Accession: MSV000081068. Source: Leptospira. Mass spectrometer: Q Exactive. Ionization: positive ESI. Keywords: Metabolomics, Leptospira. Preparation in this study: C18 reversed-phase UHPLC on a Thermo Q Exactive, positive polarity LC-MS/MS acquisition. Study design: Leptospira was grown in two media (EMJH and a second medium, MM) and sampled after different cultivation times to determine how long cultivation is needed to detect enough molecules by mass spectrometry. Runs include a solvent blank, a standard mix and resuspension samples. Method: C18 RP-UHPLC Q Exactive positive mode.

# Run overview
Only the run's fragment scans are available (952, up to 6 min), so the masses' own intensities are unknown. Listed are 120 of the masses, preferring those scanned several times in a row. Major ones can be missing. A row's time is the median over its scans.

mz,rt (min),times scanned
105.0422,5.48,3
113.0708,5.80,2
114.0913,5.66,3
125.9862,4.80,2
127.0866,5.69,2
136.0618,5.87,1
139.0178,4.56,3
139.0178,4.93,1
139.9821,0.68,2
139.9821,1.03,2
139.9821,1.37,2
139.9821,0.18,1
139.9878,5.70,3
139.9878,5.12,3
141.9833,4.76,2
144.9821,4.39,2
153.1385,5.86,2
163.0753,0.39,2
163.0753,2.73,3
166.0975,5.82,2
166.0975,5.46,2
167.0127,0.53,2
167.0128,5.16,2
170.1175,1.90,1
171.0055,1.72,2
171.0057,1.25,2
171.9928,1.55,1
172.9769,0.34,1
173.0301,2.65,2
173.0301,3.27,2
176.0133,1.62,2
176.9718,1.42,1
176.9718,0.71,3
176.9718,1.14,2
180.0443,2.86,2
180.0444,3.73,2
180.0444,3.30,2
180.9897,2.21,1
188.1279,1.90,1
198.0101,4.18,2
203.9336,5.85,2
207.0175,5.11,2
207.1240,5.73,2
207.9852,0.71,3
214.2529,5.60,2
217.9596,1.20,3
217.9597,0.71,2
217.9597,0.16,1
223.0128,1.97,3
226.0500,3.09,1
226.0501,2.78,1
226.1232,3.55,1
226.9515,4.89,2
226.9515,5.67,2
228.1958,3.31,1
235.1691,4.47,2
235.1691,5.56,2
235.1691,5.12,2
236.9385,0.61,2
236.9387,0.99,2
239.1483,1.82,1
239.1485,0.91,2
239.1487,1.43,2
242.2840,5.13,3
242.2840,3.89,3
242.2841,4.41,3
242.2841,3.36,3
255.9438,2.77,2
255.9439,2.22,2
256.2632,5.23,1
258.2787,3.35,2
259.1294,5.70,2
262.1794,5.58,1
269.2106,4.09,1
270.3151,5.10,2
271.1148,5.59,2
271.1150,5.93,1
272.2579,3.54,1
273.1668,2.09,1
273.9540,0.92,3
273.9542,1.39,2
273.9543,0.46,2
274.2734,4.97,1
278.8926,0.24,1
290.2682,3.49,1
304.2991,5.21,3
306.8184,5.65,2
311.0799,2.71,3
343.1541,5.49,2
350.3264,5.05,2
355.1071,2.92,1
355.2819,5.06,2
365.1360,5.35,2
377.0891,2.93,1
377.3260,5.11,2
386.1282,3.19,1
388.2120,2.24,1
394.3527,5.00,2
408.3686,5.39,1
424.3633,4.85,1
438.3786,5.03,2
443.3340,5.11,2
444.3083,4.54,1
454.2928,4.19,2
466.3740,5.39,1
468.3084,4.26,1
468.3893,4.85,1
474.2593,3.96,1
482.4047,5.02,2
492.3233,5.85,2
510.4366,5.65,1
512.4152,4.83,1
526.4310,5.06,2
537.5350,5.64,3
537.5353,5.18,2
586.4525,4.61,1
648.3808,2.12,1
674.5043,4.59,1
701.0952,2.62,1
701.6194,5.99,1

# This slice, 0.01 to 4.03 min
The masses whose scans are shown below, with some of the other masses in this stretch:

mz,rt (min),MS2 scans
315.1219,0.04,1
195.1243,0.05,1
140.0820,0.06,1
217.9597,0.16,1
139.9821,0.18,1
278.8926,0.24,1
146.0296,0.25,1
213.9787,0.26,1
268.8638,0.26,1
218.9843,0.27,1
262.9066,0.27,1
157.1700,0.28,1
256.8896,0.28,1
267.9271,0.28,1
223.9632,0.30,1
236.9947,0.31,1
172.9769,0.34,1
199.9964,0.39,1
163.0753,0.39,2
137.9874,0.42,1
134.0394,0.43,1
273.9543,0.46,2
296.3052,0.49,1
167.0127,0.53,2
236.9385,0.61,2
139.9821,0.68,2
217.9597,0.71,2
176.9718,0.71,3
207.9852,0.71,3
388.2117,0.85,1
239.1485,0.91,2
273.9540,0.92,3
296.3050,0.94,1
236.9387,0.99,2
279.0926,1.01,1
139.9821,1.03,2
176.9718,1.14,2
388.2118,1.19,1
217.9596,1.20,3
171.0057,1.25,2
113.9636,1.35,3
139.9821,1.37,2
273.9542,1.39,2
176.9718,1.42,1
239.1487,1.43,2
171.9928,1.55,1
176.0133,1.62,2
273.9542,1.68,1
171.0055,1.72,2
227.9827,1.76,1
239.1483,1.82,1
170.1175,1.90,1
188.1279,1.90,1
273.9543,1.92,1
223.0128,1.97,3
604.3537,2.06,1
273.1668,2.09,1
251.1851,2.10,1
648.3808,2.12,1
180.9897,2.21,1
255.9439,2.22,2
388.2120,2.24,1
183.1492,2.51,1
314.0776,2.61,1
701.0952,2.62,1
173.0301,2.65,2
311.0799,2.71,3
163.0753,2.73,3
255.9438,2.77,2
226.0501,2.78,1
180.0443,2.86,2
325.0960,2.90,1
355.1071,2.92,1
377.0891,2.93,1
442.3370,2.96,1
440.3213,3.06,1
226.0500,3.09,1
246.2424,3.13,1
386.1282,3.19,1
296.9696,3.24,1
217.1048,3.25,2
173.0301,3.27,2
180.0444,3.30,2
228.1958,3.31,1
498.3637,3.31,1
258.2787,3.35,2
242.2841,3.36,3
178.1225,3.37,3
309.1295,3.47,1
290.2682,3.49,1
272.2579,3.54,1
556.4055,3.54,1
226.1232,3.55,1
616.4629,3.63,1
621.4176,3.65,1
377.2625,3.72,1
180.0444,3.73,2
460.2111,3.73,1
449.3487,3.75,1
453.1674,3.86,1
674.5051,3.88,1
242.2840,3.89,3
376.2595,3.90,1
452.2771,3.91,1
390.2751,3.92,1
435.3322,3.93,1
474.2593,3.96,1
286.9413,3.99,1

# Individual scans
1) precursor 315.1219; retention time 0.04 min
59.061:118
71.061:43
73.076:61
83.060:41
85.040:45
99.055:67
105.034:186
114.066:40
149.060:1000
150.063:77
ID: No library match. No formula scored well.

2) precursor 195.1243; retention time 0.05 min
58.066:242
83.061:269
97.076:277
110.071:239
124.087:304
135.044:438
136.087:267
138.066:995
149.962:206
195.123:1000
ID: Best ion formula, uncertain: C9H15N4O+. This spectrum alone may not be enough to confirm it. Confidence 0.77.
Annotated peaks:
m/z 195.123 precursor
m/z 138.066 C6H8N3O+ loss of C3H7N
m/z 136.087 C7H10N3+ loss of C2H5NO
m/z 124.087 C6H10N3+ loss of C3H5NO
m/z 110.071 C5H8N3+ loss of C4H7NO
m/z 97.076 C5H9N2+ loss of C4H6N2O
m/z 83.061 C4H7N2+
m/z 58.066 C3H8N+
Candidates for C9H14N4O [M+H]+, with the chance of each:
N#CCCN(CCC#N)CCC(N)=O (in silico) (0.14)
something else (0.86)

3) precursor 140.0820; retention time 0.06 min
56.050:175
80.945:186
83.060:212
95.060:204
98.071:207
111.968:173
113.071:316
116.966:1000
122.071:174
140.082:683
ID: Ion C6H10N3O+, likely [M+H]+ of C6H9N3O; structure open. Confidence 0.85.
Annotated peaks:
m/z 140.082 precursor
m/z 122.071 C6H8N3+ loss of H2O
m/z 113.071 C5H9N2O+ loss of HCN
m/z 98.071 C4H8N3+ loss of C2H2O
m/z 95.060 C5H7N2+ loss of CH3NO
m/z 83.060 C4H7N2+ loss of C2H3NO
m/z 56.050 C3H6N+ loss of C3H4N2O
Candidates for C6H9N3O [M+H]+, with the chance of each:
histidinal, NC(C=O)Cc1c[nH]cn1 (0.21)
2-[cyanomethyl(2-hydroxyethyl)amino]acetonitrile, N#CCN(CC#N)CCO (0.04)
something else (0.75)

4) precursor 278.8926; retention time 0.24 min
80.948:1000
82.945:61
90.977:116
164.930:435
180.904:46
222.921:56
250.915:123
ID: Likely inorganic or metal-containing ion. Confidence 0.80.

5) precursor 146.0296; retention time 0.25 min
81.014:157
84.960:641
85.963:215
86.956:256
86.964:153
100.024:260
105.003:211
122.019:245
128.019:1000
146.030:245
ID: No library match. No formula scored well. Losses from the precursor: H2O to 128.019, CH2O2 to 100.024, C3H9N to 86.956.

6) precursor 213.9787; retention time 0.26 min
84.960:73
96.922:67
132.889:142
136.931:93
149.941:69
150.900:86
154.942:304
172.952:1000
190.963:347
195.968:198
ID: Likely inorganic or metal-containing ion. Confidence 0.80.

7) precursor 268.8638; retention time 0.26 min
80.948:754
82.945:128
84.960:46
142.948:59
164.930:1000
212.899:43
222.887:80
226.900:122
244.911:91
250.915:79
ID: Likely inorganic or metal-containing ion. Confidence 0.65.

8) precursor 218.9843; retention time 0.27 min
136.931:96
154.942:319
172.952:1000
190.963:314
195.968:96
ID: Likely inorganic or metal-containing ion. Confidence 0.80.

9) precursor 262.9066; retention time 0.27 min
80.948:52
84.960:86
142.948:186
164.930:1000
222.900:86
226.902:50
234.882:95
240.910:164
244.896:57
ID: Likely inorganic or metal-containing ion. Confidence 0.80.

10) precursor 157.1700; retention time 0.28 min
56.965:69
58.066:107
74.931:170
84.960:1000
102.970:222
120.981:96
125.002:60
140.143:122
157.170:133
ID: Composition C9H21N2+; not identified further. Some main peaks are unassigned, so the spectrum may be mixed.

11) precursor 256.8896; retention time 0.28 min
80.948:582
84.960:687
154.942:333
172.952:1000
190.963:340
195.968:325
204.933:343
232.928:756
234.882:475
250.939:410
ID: Likely inorganic or metal-containing ion. Confidence 0.65.

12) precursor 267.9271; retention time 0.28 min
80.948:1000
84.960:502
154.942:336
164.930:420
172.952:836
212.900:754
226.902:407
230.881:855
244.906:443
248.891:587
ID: Likely inorganic or metal-containing ion. Confidence 0.65.

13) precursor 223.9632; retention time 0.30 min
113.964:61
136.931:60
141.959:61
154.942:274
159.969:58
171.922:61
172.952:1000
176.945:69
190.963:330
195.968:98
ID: Likely inorganic or metal-containing ion. Confidence 0.80.

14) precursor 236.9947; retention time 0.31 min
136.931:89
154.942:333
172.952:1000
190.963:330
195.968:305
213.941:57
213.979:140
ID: Likely inorganic or metal-containing ion. Confidence 0.65.

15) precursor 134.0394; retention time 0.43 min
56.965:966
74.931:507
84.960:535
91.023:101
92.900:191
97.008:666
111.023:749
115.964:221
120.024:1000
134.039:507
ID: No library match. No formula scored well.

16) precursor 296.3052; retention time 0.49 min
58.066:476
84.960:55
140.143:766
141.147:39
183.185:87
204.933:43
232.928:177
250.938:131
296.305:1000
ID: Best ion formula, uncertain: C18H38N3+. Confidence 0.68.
Annotated peaks:
m/z 296.305 precursor
m/z 183.185 C11H23N2+
m/z 140.143 C9H18N+
m/z 58.066 C3H8N+

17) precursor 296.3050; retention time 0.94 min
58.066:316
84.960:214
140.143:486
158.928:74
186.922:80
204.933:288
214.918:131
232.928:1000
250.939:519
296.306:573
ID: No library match. No formula scored well.

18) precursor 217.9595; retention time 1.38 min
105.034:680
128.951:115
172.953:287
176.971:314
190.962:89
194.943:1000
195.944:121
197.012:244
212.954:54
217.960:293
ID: Likely inorganic or metal-containing ion. Confidence 0.80.

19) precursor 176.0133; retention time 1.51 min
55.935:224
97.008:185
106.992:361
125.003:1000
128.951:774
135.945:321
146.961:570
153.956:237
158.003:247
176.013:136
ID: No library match. No formula scored well. Losses from the precursor: H2O to 158.003.

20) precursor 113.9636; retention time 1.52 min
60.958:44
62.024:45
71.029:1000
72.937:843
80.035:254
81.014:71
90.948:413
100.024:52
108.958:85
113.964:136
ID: Probably not a sample metabolite as such: iron adduct ion, FeC2H4NO+. A better scan would help confirm this. Confidence 0.95.

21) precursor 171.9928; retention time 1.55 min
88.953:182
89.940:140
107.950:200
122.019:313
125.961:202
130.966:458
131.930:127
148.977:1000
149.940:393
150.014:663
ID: Likely inorganic or metal-containing ion. Confidence 0.80.

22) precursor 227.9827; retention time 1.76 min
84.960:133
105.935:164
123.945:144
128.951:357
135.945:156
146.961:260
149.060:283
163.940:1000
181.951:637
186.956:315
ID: Likely inorganic or metal-containing ion. Confidence 0.80.

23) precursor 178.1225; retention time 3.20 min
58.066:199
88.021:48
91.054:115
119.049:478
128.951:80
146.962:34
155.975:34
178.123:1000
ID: Likely trimethyl(phenacyl)azanium, C[N+](C)(C)CC(=O)c1ccccc1 (C11H16NO, [M]+). A better scan would help confirm this. Confidence 0.72.
Annotated peaks:
m/z 178.123 precursor
m/z 119.049 C8H7O+ (*CC(=O)c1ccccc1)
m/z 91.054 C7H7+ loss of C4H9NO
m/z 58.066 C3H8N+ dimethyliminium
Candidates for C11H16NO [M]+, with the chance of each:
trimethyl(phenacyl)azanium, C[N+](C)(C)CC(=O)c1ccccc1 (0.72)
something else (0.28)

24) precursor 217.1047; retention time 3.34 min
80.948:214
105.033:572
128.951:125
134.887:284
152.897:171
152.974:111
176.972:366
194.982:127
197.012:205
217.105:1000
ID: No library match. No formula scored well.

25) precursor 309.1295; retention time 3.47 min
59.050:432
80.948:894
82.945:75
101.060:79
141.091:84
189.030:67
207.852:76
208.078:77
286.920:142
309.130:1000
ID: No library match. No formula scored well.

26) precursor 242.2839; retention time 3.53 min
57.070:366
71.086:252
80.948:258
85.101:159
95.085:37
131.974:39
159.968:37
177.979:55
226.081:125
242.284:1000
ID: Composition C16H36N+; not identified further. Confidence 0.98. Likely class: Organonitrogen compounds. A better scan would help confirm this.
Annotated peaks:
m/z 242.284 precursor
m/z 85.101 C6H13+
m/z 71.086 C5H11+
m/z 57.070 C4H9+

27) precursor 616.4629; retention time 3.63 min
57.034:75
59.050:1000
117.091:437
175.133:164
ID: Likely PPG (10), CC(O)COC(C)COC(C)COC(C)COC(C)COC(C)COC(C)COC(C)COC(C)COC(C)CO (C30H62O11, [M+NH4]+). Confidence 0.81. Likely class: Organooxygen compounds.
Annotated peaks:
m/z 175.133 C9H19O3+
m/z 117.091 C6H13O2+
m/z 59.050 C3H7O+
m/z 57.034 C3H5O+
Candidates for C30H62O11 [M+NH4]+, with the chance of each:
PPG (10), CC(O)COC(C)COC(C)COC(C)COC(C)COC(C)COC(C)COC(C)COC(C)COC(C)CO (0.81)
CC(O)COC(C)COC(C)COC(C)COC(C)COCC(C)OCC(C)OCC(C)OCC(C)OCC(C)O (0.06)
something else (0.13)

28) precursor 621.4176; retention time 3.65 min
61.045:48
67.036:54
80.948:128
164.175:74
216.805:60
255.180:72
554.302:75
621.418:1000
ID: Appears at about the same time as scan 27, and together they fit one molecule, C30H62O11, as [M+NH4]+ there and [M+Na]+ here. So this ion is probably C30H62NaO11+.

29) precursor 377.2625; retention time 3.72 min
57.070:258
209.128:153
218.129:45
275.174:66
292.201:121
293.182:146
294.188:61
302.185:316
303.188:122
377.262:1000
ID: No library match. Candidate ion formulas, none certain: C18H37N2O6+ 0.12.

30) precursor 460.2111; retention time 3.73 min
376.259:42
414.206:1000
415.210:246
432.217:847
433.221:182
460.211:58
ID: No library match. No formula scored well. Losses from the precursor: CO to 432.217, CH2O2 to 414.206.

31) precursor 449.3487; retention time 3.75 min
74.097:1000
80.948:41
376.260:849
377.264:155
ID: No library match. Candidate ion formulas, none certain: C25H45N4O3+ 0.39.

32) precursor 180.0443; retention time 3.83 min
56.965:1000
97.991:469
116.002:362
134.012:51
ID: Probably not a sample metabolite as such: calcium adduct ion, CaC6H10N3O+. Confidence 0.52.

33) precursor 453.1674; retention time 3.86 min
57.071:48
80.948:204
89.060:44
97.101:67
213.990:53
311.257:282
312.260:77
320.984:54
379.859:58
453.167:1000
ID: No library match. No formula scored well.

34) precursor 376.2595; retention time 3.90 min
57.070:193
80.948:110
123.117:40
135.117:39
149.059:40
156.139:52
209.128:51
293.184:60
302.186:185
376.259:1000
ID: Likely CC(C)(C)C(=O)Nc1cc(NC(=O)C(C)(C)C)cc(NC(=O)C(C)(C)C)c1 (C21H33N3O3, [M+H]+). A better scan would help confirm this. Confidence 0.71.
Annotated peaks:
m/z 376.259 precursor
m/z 302.186 C17H24N3O2+ loss of C4H10O
m/z 293.184 C16H25N2O3+ loss of C5H9N
m/z 209.128 C11H17N2O2+
m/z 156.139 C9H18NO+
m/z 149.059 C9H9O2+
m/z 135.117 C10H15+
m/z 123.117 C9H15+
m/z 57.070 C4H9+ (*C(C)(C)C)
Candidates for C21H33N3O3 [M+H]+, with the chance of each:
CC(C)(C)C(=O)Nc1cc(NC(=O)C(C)(C)C)cc(NC(=O)C(C)(C)C)c1 (0.71)
something else (0.29)

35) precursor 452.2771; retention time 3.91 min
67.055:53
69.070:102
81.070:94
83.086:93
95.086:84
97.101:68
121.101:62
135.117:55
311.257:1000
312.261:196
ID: Fragments are those of a lysophosphatidylethanolamine. Mass fits LPE 16:1, C21H42NO7P, as [M+H]+.
Annotated peaks:
m/z 311.257 C19H35O3+
m/z 135.117 C10H15+
m/z 121.101 C9H13+
m/z 97.101 C7H13+
m/z 95.086 C7H11+
m/z 83.086 C6H11+
m/z 81.070 C6H9+
m/z 69.070 C5H9+
m/z 67.055 C5H7+

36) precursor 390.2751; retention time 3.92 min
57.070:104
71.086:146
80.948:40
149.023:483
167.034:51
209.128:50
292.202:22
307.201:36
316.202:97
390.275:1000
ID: Best ion formula, uncertain: C22H36N3O3+. Another ion of the same compound would help confirm this. Confidence 0.63.
Annotated peaks:
m/z 390.275 precursor
m/z 316.202 C18H26N3O2+ loss of C4H10O
m/z 307.201 C17H27N2O3+ loss of C5H9N
m/z 292.202 C16H26N3O2+ loss of C6H10O
m/z 209.128 C11H17N2O2+
m/z 149.023 C8H5O3+
m/z 71.086 C5H11+
m/z 57.070 C4H9+

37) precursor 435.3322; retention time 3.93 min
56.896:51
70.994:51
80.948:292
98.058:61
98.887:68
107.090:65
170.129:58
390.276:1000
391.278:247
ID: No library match. No formula scored well. Losses from the precursor: C2H7N to 390.276.

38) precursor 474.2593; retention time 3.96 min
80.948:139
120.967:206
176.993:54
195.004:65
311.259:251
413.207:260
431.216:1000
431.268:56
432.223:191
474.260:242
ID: Elutes with scan 35, and together they fit one molecule, C21H42NO7P, as [M+H]+ there and [M+Na]+ here. A weak lead: LPE 16:1, C21H42NO7P, [M+Na]+. Confidence 0.51.
Annotated peaks:
m/z 474.260 precursor
m/z 431.216 C19H37NaO7P+ loss of C2H5N
m/z 413.207 C19H35NaO6P+ loss of C2H7NO
m/z 311.259 C19H35O3+
m/z 195.004 C3H9NaO6P+
m/z 176.993 C3H7NaO5P+

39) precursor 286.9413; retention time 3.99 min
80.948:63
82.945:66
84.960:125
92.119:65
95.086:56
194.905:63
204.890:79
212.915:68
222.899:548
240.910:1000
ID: Likely inorganic or metal-containing ion. Confidence 0.80.

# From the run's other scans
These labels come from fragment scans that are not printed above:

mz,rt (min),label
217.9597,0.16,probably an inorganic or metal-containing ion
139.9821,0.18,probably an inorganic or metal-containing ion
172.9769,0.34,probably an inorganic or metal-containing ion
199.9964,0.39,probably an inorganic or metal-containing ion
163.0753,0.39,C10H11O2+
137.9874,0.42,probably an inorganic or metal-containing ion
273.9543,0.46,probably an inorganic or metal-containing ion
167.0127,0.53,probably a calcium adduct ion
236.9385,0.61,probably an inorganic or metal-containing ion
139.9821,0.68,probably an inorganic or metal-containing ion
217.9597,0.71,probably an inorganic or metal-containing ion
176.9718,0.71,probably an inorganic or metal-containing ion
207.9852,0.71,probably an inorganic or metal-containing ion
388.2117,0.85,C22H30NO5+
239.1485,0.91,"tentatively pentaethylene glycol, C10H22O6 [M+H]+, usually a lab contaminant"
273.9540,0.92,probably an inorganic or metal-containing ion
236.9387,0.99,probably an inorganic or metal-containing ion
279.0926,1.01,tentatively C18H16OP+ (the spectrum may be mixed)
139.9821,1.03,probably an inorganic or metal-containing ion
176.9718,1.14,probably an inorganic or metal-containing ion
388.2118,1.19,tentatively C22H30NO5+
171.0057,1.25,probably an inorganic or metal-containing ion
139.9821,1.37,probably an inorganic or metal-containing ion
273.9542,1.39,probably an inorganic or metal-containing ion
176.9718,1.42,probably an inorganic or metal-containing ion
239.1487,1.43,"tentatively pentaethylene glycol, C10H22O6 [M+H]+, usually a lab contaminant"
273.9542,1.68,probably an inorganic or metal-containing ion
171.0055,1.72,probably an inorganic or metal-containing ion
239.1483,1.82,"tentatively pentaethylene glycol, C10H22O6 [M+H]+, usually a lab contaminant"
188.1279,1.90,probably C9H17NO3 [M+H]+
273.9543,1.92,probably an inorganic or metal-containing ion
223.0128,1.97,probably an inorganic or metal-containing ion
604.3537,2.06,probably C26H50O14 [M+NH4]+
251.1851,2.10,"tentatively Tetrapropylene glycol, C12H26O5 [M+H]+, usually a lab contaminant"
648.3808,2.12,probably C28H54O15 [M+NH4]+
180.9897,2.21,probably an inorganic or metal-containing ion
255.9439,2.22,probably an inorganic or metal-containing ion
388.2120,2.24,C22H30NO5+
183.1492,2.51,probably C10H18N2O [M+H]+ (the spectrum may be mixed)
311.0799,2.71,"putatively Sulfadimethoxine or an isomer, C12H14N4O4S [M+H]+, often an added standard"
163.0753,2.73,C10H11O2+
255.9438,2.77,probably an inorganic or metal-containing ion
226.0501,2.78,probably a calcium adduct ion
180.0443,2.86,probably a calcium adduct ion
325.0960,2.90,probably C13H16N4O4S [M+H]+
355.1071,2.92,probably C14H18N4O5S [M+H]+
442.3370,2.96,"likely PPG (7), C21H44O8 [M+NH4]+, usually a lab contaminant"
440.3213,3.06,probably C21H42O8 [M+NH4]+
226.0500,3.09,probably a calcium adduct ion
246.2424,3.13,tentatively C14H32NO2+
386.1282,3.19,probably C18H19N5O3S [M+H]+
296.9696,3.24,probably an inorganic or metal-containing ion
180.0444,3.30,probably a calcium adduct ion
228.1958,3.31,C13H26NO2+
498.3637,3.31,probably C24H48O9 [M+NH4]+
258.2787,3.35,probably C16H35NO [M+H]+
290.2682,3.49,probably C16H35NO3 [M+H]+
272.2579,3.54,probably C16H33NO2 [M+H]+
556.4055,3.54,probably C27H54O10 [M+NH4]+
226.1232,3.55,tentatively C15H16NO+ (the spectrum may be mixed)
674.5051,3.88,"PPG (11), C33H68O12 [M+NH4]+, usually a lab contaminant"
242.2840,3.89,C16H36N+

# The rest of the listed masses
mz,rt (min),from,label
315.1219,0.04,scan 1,not assigned
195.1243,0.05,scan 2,tentatively C9H15N4O+
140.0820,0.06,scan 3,probably C6H9N3O [M+H]+
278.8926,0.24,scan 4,probably an inorganic or metal-containing ion
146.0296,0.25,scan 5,not assigned
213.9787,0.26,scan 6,probably an inorganic or metal-containing ion
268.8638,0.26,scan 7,probably an inorganic or metal-containing ion
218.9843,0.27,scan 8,probably an inorganic or metal-containing ion
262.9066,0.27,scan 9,probably an inorganic or metal-containing ion
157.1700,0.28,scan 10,probably C9H21N2+ (the spectrum may be mixed)
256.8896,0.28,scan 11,probably an inorganic or metal-containing ion
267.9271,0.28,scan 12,probably an inorganic or metal-containing ion
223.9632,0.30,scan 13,probably an inorganic or metal-containing ion
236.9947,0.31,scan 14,probably an inorganic or metal-containing ion
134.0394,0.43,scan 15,not assigned
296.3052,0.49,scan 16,tentatively C18H38N3+
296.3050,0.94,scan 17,not assigned
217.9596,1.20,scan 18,probably an inorganic or metal-containing ion
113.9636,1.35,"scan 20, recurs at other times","probably an iron adduct ion (perhaps background, or a peak's tail)"
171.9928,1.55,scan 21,probably an inorganic or metal-containing ion
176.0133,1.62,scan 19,not assigned
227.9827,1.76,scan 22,probably an inorganic or metal-containing ion
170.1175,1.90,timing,probably [M+H-H2O]+ of the molecule that gives 188.1279 (C9H17NO3)
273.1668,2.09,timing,"probably [M+Na]+ of the molecule that gives 251.1851 (tentatively Tetrapropylene glycol), usually a lab contaminant"
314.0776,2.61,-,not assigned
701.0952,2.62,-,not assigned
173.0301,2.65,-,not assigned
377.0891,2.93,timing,probably [M+Na]+ of the molecule that gives 355.1071 (C14H18N4O5S)
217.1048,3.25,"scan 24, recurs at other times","not assigned (perhaps background, or a peak's tail)"
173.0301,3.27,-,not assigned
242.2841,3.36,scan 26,probably C16H36N+
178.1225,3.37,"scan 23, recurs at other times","likely trimethyl(phenacyl)azanium, C11H16NO [M]+ (perhaps background, or a peak's tail)"
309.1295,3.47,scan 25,not assigned
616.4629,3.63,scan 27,"likely PPG (10), C30H62O11 [M+NH4]+, usually a lab contaminant"
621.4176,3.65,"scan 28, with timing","probably [M+Na]+ of the molecule that gives 616.4629 (likely PPG (10)), usually a lab contaminant"
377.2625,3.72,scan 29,not assigned
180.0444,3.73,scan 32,probably a calcium adduct ion
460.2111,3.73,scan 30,not assigned
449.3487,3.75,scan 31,not assigned
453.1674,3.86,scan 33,not assigned
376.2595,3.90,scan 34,"likely CC(C)(C)C(=O)Nc1cc(NC(=O)C(C)(C)C)cc(NC(=O)C(C)(C)C)c1, C21H33N3O3 [M+H]+, usually a lab contaminant"
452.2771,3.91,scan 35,"LPE 16:1, C21H42NO7P [M+H]+"
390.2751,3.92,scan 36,tentatively C22H36N3O3+
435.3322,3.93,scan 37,not assigned
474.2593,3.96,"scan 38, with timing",probably [M+Na]+ of the molecule that gives 452.2771 (LPE 16:1)
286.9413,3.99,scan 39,probably an inorganic or metal-containing ion

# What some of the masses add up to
- At 1.90 min, 2 masses probably come from one molecule, C9H17NO3: 188.1279 [M+H]+ and 170.1175 [M+H-H2O]+.
- At 2.10 min, 2 masses probably come from one molecule, tentatively Tetrapropylene glycol (C12H26O5), usually a lab contaminant: 251.1851 [M+H]+ and 273.1668 [M+Na]+.
- At 2.92 min, 2 masses probably come from one molecule, C14H18N4O5S: 355.1071 [M+H]+ and 377.0891 [M+Na]+.
- At 3.63 min, 2 masses probably come from one molecule, likely PPG (10) (C30H62O11), usually a lab contaminant: 616.4629 [M+NH4]+ and 621.4176 [M+Na]+.
- At 3.91 min, 2 masses probably come from one molecule, LPE 16:1 (C21H42NO7P): 452.2771 [M+H]+ and 474.2593 [M+Na]+.